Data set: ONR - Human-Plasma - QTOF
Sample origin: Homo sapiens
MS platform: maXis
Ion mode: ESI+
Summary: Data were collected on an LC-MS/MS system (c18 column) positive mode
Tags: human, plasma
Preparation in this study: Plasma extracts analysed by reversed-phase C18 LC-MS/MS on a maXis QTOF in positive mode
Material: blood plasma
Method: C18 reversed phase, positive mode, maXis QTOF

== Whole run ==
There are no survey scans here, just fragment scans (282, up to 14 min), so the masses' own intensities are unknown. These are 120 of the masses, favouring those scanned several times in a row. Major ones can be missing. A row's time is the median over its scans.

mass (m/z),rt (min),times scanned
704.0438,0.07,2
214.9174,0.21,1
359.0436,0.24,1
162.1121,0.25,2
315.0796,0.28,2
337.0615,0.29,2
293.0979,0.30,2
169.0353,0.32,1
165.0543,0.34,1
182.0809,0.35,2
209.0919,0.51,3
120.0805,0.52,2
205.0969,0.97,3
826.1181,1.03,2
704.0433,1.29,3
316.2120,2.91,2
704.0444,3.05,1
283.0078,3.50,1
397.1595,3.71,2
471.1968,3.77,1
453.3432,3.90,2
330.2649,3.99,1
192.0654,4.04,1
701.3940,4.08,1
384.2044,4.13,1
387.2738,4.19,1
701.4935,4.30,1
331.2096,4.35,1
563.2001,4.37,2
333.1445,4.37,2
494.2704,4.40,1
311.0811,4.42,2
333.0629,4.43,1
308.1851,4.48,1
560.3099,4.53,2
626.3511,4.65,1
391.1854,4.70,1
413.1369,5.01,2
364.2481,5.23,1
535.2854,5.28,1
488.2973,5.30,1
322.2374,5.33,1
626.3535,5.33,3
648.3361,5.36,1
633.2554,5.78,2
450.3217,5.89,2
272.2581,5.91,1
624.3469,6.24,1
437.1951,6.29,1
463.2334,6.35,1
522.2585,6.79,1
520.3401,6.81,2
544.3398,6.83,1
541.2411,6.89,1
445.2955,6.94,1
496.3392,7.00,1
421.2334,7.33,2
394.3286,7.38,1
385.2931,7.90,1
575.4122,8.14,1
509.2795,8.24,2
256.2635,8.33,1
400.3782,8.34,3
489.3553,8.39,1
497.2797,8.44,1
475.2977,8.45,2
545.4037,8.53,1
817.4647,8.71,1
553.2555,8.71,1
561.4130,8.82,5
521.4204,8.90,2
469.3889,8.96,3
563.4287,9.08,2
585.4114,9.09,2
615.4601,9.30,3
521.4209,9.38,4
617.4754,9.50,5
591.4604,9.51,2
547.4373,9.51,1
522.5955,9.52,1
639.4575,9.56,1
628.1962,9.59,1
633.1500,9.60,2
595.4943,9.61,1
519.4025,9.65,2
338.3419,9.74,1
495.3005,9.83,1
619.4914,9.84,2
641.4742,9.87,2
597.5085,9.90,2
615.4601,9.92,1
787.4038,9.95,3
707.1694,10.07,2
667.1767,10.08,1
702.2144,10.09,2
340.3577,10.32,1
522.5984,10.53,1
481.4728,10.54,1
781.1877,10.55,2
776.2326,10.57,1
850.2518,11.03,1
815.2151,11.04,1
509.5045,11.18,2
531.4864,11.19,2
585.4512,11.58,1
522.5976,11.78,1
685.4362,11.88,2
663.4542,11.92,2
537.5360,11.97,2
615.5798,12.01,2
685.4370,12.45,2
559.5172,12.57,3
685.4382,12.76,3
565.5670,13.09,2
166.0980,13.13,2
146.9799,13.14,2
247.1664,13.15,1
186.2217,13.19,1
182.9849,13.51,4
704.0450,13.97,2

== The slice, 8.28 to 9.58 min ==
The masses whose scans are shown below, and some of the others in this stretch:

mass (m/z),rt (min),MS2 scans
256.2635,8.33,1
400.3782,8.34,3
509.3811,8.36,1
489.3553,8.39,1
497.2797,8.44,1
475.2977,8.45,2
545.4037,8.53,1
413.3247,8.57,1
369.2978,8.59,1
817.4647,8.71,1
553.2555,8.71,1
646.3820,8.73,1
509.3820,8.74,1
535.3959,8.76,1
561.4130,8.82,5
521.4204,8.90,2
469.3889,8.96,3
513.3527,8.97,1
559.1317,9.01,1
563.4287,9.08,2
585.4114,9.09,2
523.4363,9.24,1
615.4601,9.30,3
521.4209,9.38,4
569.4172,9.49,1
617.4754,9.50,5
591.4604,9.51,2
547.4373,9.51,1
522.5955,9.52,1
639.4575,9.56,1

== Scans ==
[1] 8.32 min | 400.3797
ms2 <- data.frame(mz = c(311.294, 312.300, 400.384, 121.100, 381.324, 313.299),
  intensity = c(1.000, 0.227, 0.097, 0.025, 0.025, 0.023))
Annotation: [M]+ of C24H50NO3; a weak lead is 2-hydroxyethyl-dimethyl-(2-octadecanoyloxyethyl)azanium, CCCCCCCCCCCCCCCCCC(=O)OCC[N+](C)(C)CCO or something close to it.
Peaks: 311.294 = C20H39O2+ (loss of C4H11NO)

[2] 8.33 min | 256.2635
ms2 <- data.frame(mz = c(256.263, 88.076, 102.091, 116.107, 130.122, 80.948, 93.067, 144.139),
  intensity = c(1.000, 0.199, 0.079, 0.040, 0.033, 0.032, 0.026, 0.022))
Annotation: Likely Palmitamide, CCCCCCCCCCCCCCCC(N)=O or a close isomer (C16H33NO, [M+H]+). Likely class: Fatty Acyls.
Peaks: 88.076 = C4H10NO+ (loss of C12H24); 102.091 = C5H12NO+ (loss of C11H22); 116.107 = C6H14NO+ (loss of C10H20); 130.122 = C7H16NO+ (loss of C9H18); 256.263 = C16H34NO+ (precursor)

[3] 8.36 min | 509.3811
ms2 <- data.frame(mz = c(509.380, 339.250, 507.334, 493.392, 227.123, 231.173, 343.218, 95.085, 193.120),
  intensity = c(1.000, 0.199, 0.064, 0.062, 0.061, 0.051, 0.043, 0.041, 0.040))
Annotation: Tentative composition C28H54NaO6+.
Peaks: 95.085 = C7H11+; 193.120 = C10H18NaO2+; 231.173 = C16H23O+; 339.250 = C18H36NaO4+ (loss of C10H18O2); 509.380 = C28H54NaO6+ (precursor)

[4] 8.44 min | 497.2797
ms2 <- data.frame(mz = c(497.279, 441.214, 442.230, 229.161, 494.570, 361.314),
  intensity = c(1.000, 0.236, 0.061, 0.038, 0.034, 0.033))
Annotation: Tentative composition C32H37N2O3+. A better scan would help confirm this.

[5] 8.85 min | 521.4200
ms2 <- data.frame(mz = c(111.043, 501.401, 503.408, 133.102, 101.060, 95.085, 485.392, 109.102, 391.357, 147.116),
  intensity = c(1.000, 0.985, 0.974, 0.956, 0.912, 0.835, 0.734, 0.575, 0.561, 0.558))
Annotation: Ion formula C32H57O5+; adduct and structure open.
Peaks: 95.085 = C7H11+; 101.060 = C5H9O2+; 109.102 = C8H13+; 111.043 = C6H7O2+; 147.116 = C11H15+; 391.357 = C26H47O2+ (loss of C6H10O3); 503.408 = C32H55O4+ (loss of H2O)

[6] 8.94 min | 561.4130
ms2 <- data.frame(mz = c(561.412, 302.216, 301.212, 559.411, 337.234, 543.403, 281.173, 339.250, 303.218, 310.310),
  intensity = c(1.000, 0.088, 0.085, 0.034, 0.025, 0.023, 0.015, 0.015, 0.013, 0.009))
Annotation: Tentative composition C34H57O6+. A better scan would help confirm this.

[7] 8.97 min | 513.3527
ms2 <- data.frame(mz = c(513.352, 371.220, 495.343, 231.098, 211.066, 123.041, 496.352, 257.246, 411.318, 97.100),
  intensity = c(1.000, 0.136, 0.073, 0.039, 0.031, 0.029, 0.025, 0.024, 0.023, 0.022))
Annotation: Mass differences fit H2O to 495.343.

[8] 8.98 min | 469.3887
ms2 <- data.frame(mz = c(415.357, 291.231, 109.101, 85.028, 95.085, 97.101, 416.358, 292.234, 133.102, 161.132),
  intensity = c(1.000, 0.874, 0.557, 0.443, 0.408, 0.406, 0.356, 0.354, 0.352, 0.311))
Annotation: Tentative composition C28H53O5+. A better scan would help confirm this.
Peaks: 85.028 = C4H5O2+; 95.085 = C7H11+; 97.101 = C7H13+; 109.101 = C8H13+; 161.132 = C12H17+; 415.357 = C28H47O2+ (loss of 3 H2O)
Possible structures for C28H52O5 [M+H]+ (probability): CC(CCCC(C)(O)CCCC(C)C(=O)O)CCCC1(C)CCC2CC(O)C(C)C(C)C2O1 (0.10); other (0.90)

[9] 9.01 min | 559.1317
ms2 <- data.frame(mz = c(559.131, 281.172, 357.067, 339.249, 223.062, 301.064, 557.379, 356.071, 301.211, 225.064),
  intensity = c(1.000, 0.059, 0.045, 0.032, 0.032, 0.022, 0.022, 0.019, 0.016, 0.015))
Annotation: Likely siloxane background ion. A better scan would help confirm this.

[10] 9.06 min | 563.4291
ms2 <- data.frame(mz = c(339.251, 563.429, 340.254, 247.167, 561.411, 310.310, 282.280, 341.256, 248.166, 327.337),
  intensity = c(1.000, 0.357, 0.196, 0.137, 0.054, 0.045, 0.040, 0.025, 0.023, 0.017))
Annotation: Tentative composition C32H60NaO6+.
Peaks: 247.167 = C14H24NaO2+; 563.429 = C32H60NaO6+ (precursor)

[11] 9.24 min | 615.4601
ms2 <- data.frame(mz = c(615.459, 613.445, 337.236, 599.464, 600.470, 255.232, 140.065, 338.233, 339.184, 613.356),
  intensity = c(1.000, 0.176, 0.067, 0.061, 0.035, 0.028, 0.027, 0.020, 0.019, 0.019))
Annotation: Ion C36H64NaO6+, likely [M+Na]+ of C36H64O6; structure open.

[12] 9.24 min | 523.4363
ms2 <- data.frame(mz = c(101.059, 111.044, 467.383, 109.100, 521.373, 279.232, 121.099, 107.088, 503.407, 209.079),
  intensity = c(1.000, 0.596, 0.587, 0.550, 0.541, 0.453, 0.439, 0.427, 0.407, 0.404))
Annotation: Tentative composition C32H59O5+.

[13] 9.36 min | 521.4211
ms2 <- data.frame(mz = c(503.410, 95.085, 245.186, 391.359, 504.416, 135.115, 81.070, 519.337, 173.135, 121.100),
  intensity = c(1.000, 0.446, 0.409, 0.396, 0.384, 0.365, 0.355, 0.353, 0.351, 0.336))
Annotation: Tentative composition C32H57O5+.

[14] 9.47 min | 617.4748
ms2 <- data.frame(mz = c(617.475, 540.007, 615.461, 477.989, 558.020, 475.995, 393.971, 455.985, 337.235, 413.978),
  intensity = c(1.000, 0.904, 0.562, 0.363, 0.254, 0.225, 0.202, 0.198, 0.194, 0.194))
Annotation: Tentative composition C36H66NaO6+. A better scan would help confirm this. Much of the strong signal is not assigned to this ion.

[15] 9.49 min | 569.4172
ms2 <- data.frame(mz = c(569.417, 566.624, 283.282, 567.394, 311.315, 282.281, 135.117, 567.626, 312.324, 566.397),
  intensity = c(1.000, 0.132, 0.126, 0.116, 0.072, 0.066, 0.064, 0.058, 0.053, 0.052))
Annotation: Tentative composition C34H58NaO5+. This ion alone may not settle the call.

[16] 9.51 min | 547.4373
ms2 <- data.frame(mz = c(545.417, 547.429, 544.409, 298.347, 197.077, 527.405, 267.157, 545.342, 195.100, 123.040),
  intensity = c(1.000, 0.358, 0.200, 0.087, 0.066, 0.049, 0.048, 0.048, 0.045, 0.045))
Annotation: Tentative composition C34H59O5+. A better scan would help confirm this.

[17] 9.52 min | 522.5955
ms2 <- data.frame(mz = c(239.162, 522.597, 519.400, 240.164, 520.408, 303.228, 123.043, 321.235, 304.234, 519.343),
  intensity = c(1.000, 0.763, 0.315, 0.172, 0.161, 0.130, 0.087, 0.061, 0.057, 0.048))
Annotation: Tentative composition C36H76N+. A better scan would help confirm this. Much of the strong signal is not assigned to this ion.

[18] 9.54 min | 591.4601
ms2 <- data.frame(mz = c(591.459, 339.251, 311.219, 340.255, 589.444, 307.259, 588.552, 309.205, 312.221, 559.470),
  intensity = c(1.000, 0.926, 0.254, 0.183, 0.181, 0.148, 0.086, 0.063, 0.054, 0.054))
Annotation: Tentative composition C36H63O6+. A better scan would help confirm this.
Peaks: 309.205 = C18H29O4+; 339.251 = C20H35O4+; 591.459 = C36H63O6+ (precursor)

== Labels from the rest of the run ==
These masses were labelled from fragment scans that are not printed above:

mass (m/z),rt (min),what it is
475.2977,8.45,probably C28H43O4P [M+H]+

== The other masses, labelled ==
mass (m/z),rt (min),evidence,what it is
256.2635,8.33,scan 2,"likely Palmitamide or an isomer, C16H33NO [M+H]+, usually a lab contaminant"
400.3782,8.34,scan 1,"tentatively 2-hydroxyethyl-dimethyl-(2-octadecanoyloxyethyl)azanium or an isomer, C24H50NO3 [M]+, usually a lab contaminant"
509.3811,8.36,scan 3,tentatively C28H54NaO6+
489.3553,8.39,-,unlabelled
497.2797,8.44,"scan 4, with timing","tentatively C32H37N2O3+, though it may just be [M+Na]+ of the molecule that gives 475.2977 (C28H43O4P)"
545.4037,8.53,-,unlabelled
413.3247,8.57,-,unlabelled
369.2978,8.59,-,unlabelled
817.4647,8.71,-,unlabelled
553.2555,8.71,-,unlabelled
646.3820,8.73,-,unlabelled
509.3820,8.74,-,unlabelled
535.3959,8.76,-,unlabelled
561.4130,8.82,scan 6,tentatively C34H57O6+
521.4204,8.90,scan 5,C32H57O5+
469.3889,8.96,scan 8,tentatively C28H53O5+
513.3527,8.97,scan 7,unlabelled
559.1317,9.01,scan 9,probably a siloxane background ion
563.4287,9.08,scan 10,tentatively C32H60NaO6+
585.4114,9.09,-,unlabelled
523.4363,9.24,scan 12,tentatively C32H59O5+
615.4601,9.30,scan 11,probably C36H64O6 [M+Na]+
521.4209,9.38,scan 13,tentatively C32H57O5+
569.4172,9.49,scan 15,tentatively C34H58NaO5+
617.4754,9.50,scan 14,tentatively C36H66NaO6+ (the spectrum may be mixed)
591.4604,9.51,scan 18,tentatively C36H63O6+
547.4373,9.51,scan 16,tentatively C34H59O5+
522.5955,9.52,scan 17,tentatively C36H76N+ (the spectrum may be mixed)
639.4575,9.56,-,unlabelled